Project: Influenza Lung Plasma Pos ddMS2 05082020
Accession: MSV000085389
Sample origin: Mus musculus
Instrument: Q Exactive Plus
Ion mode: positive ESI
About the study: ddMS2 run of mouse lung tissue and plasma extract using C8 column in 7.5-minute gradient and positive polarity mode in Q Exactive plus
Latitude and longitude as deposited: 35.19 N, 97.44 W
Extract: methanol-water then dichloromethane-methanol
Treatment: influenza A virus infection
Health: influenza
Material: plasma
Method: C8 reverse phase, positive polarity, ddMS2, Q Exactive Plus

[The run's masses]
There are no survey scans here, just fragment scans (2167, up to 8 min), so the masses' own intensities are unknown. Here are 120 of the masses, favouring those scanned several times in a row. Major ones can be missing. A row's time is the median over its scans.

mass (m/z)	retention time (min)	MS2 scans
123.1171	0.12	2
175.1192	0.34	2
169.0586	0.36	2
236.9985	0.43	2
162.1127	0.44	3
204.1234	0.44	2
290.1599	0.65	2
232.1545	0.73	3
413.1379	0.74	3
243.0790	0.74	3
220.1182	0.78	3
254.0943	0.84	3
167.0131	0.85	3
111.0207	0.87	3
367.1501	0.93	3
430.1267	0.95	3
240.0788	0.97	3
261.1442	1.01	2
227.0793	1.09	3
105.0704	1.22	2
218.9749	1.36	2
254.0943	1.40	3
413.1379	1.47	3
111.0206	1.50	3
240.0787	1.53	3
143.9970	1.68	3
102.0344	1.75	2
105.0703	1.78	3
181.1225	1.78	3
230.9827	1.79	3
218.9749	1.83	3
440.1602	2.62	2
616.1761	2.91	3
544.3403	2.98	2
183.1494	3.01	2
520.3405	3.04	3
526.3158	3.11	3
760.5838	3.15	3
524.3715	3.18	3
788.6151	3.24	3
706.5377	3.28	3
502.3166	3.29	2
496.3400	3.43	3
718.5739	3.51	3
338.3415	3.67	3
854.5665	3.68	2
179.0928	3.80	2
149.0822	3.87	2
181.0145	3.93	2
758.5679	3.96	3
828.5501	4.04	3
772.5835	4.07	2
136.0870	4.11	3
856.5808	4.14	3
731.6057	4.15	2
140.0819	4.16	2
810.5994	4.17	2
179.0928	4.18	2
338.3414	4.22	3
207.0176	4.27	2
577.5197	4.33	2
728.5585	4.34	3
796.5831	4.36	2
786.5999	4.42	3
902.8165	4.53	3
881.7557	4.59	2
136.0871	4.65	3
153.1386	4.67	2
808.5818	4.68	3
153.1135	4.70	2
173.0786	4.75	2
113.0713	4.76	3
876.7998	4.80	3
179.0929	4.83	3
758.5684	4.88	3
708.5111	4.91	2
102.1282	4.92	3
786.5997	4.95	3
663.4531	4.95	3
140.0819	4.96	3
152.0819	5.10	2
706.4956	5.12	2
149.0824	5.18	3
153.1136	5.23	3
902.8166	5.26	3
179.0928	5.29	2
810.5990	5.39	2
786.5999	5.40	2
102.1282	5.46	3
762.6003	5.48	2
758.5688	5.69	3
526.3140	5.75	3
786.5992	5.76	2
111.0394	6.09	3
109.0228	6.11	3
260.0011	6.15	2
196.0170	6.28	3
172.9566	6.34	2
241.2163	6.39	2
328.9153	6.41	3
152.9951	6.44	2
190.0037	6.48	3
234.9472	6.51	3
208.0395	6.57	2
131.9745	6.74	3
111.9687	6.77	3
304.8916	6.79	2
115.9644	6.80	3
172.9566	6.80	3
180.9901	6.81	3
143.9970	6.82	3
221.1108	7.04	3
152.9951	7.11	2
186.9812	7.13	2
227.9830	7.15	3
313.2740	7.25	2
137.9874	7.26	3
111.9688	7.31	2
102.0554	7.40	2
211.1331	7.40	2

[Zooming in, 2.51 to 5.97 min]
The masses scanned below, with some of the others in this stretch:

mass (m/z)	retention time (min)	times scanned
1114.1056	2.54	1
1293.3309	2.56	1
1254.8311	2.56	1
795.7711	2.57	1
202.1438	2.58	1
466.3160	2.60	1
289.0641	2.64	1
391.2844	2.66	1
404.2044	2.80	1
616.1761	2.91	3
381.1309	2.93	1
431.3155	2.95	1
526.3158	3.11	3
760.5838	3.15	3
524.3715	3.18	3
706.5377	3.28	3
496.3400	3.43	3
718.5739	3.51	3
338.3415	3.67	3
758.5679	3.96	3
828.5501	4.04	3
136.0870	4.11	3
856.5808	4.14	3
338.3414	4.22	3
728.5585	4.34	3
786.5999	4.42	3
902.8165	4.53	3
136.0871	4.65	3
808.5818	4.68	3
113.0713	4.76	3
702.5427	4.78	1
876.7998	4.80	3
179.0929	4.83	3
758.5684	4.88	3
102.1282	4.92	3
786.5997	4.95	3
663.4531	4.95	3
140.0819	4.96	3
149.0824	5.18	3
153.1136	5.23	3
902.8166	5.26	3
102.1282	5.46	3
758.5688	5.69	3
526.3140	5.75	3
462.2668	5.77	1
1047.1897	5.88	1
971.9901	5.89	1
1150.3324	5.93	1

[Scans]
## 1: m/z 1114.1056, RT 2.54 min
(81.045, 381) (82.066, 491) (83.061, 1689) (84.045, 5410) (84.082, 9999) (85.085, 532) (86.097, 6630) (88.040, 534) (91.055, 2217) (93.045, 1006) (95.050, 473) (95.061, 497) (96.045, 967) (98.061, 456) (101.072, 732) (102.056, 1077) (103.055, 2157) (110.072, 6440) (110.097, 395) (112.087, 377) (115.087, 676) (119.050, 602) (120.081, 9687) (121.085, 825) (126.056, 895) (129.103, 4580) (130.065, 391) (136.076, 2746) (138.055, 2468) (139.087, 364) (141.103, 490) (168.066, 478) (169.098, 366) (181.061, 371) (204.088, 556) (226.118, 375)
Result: Small ions: 120.081 C8H10N+, 110.072 C5H8N3+, 86.097 C5H12N+, 84.082 C5H10N+, 84.045 C4H6NO+. Commonly read as 120.081 (phenylalanine immonium), 110.072 (histidine immonium), 86.097 (leucine or isoleucine immonium), though other structures fit.

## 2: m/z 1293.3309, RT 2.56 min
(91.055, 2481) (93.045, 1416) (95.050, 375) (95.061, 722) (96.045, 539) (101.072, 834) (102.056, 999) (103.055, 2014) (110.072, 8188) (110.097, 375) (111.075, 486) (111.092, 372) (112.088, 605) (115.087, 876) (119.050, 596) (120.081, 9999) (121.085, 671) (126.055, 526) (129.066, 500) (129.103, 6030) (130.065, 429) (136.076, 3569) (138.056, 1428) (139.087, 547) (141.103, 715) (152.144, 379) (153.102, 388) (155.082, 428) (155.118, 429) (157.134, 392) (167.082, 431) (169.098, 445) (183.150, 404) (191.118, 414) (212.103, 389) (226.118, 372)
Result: Small ions: 136.076 C8H10NO+, 120.081 C8H10N+, 110.072 C5H8N3+, 103.055 C8H7+, 91.055 C7H7+. Commonly read as 136.076 (tyrosine immonium), 120.081 (phenylalanine immonium), 110.072 (histidine immonium), though other structures fit.

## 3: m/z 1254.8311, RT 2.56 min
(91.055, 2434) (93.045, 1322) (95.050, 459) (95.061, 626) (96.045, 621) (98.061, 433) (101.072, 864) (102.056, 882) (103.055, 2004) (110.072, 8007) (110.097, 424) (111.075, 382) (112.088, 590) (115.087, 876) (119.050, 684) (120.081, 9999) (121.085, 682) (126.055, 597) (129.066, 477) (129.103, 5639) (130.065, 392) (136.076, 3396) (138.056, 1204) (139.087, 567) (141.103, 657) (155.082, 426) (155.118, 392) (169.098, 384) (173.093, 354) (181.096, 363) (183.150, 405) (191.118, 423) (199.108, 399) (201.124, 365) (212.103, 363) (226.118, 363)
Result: Small ions: 120.081 C8H10N+, 110.072 C5H8N3+, 103.055 C8H7+, 93.045 C5H5N2+, 91.055 C7H7+. Commonly read as 120.081 (phenylalanine immonium), 110.072 (histidine immonium), 91.055 (benzyl or tropylium), though other structures fit.

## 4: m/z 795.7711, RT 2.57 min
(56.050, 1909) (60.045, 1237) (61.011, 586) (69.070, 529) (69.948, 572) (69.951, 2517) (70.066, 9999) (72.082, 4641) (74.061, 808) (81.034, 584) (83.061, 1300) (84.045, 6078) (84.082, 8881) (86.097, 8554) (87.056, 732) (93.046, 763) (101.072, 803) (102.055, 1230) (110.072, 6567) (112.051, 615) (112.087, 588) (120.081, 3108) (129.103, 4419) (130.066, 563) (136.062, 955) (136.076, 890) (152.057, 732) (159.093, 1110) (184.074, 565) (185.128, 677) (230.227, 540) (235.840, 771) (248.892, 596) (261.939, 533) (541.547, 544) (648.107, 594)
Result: Small ions: 110.072 C5H8N3+, 86.097 C5H12N+, 84.082 C5H10N+, 84.045 C4H6NO+, 70.066 C4H8N+. Commonly read as 110.072 (histidine immonium), 84.082 (lysine or pipecolate immonium), 84.045 (glutamate or glutamine fragment), though other structures fit.

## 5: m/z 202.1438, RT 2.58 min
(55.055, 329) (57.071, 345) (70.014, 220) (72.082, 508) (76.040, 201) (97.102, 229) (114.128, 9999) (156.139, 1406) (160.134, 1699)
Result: Precursor loses C2H2O to 160.134, CH2O2 to 156.139. Assigned product ions: 160.134 C8H18NO2+, 156.139 C9H18NO+, 114.128 C7H16N+, 72.082 C4H10N+. [M+H]+ of C10H19NO3, probably N-Acetylaminooctanoic acid, CCCCCCC(NC(C)=O)C(=O)O. Likely class: Carboxylic acids and derivatives.
Chance of each structure for C10H19NO3 [M+H]+:
  N-Acetylaminooctanoic acid, CCCCCCC(NC(C)=O)C(=O)O 73%
  none of these 27%

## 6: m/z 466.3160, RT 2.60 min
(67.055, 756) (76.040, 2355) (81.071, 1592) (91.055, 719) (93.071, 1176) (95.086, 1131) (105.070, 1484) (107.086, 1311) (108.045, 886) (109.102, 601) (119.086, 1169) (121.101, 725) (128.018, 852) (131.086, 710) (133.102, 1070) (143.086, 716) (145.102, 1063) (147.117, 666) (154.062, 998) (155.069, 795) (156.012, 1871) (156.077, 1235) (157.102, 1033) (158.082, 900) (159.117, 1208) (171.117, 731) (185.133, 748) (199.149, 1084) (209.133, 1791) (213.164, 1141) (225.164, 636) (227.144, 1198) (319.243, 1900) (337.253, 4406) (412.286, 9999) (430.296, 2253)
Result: Precursor loses 3 H2O to 412.286. Assigned product ions: 412.286 C26H38NO3+, 76.040 C2H6NO2+. [M+H]+ of C26H43NO6, probably glycocholic acid, CC(CCC(=O)NCC(=O)O)C1CCC2C3C(O)CC4CC(O)CCC4(C)C3CC(O)C12C. Likely class: Steroids and steroid derivatives.
Chance of each structure for C26H43NO6 [M+H]+:
  glycocholic acid, CC(CCC(=O)NCC(=O)O)C1CCC2C3C(O)CC4CC(O)CCC4(C)C3CC(O)C12C 76%
  CC(CCC(=O)NCC(=O)O)C1CCC2C3(O)CCC4CC(O)CCC4(C)C3CC(O)C12C 3%
  none of these 21%

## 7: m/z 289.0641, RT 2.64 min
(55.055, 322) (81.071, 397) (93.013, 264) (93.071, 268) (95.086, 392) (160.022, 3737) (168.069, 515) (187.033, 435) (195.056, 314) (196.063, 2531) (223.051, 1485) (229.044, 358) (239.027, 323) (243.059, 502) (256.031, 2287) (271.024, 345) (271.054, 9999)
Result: Precursor loses H2O to 271.054, C5H7NO3 to 160.022. Likely formula C14H12N2O3S ([M+H]+, ion C14H13N2O3S+).

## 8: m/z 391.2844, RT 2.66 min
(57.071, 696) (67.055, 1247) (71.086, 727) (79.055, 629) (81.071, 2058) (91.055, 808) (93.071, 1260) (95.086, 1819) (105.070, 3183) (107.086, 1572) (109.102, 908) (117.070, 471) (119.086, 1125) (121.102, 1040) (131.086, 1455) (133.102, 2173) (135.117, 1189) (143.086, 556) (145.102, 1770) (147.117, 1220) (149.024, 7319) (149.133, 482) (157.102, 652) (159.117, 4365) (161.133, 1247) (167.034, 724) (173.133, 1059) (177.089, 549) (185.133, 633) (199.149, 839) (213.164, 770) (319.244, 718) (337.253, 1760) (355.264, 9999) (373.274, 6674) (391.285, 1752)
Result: Fragment formulas: 373.274 C24H37O3+, 159.117 C12H15+, 149.024 C8H5O3+, 133.102 C10H13+, 105.070 C8H9+, 81.071 C6H9+. Likely formula C24H38O4 ([M+H]+, ion C24H39O4+). Likely class: Steroids and steroid derivatives.
Chance of each structure for C24H38O4 [M+H]+:
  CC(CCC(=O)O)C1CCC2C3CC(=O)C4CC(O)CCC4(C)C3CCC12C 9%
  3beta,7beta-Dihydroxychol-5-en-24-oic Acid, CC(CCC(=O)O)C1CCC2C3C(O)C=C4CC(O)CCC4(C)C3CCC12C 5%
  none of these 86%

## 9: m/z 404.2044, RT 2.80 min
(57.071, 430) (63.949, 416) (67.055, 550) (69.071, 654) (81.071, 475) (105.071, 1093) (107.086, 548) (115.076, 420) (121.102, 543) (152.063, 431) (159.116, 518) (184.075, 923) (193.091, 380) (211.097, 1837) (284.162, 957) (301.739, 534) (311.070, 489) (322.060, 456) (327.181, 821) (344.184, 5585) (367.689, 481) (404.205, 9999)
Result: Peaks explained: 344.184 C18H27NNaO4+, 211.097 C11H15O4+. Tentative composition C20H31NNaO6+.

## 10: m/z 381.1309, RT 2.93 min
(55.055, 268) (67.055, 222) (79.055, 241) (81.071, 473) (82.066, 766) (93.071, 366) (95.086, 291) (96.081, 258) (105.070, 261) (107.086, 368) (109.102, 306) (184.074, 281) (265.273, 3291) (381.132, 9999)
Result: Assigned ions: 109.102 C8H13+, 107.086 C8H11+, 95.086 C7H11+, 93.071 C7H9+, 81.071 C6H9+, 55.055 C4H7+. Tentative composition C20H22NaO6+.

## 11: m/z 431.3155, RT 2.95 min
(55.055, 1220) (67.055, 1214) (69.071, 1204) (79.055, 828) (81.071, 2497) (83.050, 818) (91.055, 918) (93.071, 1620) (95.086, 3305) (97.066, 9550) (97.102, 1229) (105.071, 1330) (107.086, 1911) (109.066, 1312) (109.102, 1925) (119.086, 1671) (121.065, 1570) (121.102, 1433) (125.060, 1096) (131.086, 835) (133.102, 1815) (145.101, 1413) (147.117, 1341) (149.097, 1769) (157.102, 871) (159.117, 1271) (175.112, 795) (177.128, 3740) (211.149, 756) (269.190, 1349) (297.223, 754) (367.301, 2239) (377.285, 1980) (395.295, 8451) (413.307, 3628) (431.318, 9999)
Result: Precursor loses H2O to 413.307, 3 H2O to 377.285, CH2O2 + H2O to 367.301. Fragments: 413.307 C27H41O3+, 395.295 C27H39O2+, 177.128 C12H17O+, 97.066 C6H9O+. Likely CC(CCCC(C)C1CCC2C3C(O)CC4=CC(=O)CCC4(C)C3CCC12C)C(=O)O or a close isomer (C27H42O4, [M+H]+). Likely class: Steroids and steroid derivatives.
Chance of each structure for C27H42O4 [M+H]+:
  CC(CCCC(C)C1CCC2C3C(O)CC4=CC(=O)CCC4(C)C3CCC12C)C(=O)O 44%
  CC(CCCC(C)C1(O)CCC2C3CCC4=CC(=O)CCC4(C)C3CCC21C)C(=O)O 6%
  CC(CCCC(C)C1C(O)CC2C3CC=C4CC(=O)CCC4(C)C3CCC21C)C(=O)O 5%
  CC(CCCC(C)C1CCC2C3CCC4=CC(=O)C(O)CC4(C)C3CCC12C)C(=O)O 3%
  none of these 42%

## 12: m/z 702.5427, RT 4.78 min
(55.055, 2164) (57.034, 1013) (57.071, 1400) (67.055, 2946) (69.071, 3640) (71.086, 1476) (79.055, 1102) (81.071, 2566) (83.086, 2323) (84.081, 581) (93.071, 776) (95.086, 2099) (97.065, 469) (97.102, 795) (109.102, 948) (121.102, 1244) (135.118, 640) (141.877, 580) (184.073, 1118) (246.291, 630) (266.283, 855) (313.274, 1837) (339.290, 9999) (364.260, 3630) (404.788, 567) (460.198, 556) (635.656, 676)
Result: Fragment formulas: 95.086 C7H11+, 83.086 C6H11+, 81.071 C6H9+, 69.071 C5H9+, 67.055 C5H7+, 55.055 C4H7+. Ion formula C39H77NO7P+; adduct and structure open. Likely class: Glycerophospholipids.

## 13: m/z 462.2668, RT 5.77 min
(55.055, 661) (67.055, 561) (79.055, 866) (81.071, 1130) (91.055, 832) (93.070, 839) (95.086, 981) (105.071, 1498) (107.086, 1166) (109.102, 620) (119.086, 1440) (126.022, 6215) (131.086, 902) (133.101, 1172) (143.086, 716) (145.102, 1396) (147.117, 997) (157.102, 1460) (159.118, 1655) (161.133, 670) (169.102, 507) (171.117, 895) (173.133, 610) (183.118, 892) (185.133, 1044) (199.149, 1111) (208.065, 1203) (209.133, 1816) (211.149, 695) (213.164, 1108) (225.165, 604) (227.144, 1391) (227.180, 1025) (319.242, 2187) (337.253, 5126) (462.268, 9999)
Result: Assigned ions: 337.253 C24H33O+, 209.133 C16H17+, 159.118 C12H15+, 157.102 C12H13+, 126.022 C2H8NO3S+, 105.071 C8H9+. Tentative composition C26H40NO4S+.

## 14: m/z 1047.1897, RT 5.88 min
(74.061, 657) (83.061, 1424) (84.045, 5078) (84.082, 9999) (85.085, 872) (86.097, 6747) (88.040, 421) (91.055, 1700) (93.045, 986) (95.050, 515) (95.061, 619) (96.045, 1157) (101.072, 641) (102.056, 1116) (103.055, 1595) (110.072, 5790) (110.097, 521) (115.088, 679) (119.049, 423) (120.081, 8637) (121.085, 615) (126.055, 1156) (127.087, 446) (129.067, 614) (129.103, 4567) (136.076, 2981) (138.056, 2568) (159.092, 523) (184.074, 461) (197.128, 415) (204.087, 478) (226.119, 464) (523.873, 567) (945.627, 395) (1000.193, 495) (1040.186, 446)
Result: Small ions: 120.081 C8H10N+, 110.072 C5H8N3+, 86.097 C5H12N+, 84.082 C5H10N+, 84.045 C4H6NO+. Commonly read as 120.081 (phenylalanine immonium), 110.072 (histidine immonium), 84.082 (lysine or pipecolate immonium), though other structures fit.

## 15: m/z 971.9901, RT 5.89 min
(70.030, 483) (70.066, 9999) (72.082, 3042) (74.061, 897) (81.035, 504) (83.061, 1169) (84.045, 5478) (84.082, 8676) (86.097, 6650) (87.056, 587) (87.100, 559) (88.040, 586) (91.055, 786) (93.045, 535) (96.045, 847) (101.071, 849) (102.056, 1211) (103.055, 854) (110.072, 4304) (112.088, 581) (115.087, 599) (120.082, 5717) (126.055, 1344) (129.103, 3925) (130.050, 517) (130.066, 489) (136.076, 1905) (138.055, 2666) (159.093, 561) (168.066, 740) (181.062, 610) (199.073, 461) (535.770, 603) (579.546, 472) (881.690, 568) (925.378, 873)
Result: Small ions: 120.082 C8H10N+, 86.097 C5H12N+, 84.082 C5H10N+, 84.045 C4H6NO+, 70.066 C4H8N+. Commonly read as 120.082 (phenylalanine immonium), 86.097 (leucine or isoleucine immonium), 84.082 (lysine or pipecolate immonium), though other structures fit.

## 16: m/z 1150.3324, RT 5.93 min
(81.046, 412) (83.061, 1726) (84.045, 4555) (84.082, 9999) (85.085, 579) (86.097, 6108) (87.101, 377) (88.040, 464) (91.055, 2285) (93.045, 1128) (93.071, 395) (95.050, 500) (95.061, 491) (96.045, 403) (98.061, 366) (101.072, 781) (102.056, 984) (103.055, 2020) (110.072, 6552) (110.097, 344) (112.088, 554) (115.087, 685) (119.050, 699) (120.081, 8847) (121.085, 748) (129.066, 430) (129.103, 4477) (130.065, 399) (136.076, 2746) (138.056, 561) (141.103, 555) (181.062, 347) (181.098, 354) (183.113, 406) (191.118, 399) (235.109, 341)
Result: Small ions: 120.081 C8H10N+, 110.072 C5H8N3+, 86.097 C5H12N+, 84.082 C5H10N+, 84.045 C4H6NO+. Commonly read as 120.081 (phenylalanine immonium), 110.072 (histidine immonium), 86.097 (leucine or isoleucine immonium), though other structures fit.

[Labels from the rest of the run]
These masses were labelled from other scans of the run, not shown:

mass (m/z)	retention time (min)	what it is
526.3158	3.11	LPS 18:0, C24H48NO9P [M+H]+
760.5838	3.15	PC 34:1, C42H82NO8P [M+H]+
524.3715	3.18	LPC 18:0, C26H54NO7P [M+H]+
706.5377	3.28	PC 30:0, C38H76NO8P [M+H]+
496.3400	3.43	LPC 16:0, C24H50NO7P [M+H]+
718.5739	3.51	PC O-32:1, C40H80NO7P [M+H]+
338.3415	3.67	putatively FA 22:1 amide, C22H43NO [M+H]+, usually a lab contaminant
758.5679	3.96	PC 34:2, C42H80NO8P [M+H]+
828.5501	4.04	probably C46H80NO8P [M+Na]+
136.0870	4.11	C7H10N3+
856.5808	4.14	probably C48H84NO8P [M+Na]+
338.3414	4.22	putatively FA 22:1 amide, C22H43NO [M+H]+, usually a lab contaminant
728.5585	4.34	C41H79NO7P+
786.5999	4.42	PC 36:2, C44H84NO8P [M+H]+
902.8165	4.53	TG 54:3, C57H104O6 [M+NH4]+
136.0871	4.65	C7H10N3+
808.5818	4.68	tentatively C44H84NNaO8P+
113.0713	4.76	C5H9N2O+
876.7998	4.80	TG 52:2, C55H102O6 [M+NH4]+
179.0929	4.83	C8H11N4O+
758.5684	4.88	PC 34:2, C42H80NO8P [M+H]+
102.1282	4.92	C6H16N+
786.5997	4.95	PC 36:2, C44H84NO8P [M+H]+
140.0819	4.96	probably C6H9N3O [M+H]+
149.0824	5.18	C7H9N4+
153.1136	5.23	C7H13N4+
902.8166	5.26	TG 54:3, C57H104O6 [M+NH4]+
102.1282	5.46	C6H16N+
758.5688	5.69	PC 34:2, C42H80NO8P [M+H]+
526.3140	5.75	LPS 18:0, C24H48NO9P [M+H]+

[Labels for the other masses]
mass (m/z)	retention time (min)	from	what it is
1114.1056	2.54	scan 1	unknown
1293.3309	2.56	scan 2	unknown
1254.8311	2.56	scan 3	unknown
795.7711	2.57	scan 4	unknown
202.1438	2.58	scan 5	likely N-Acetylaminooctanoic acid, C10H19NO3 [M+H]+
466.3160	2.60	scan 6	likely glycocholic acid, C26H43NO6 [M+H]+
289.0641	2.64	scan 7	probably C14H12N2O3S [M+H]+
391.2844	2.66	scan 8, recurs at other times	probably C24H38O4 [M+H]+ (perhaps background, or a peak's tail)
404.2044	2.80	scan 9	tentatively C20H31NNaO6+
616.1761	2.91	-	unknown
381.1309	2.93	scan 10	tentatively C20H22NaO6+
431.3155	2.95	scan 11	likely CC(CCCC(C)C1CCC2C3C(O)CC4=CC(=O)CCC4(C)C3CCC12C)C(=O)O or an isomer, C27H42O4 [M+H]+
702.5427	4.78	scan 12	C39H77NO7P+
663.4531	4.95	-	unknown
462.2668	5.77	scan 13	tentatively C26H40NO4S+
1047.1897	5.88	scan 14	unknown
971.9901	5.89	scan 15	unknown
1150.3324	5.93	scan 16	unknown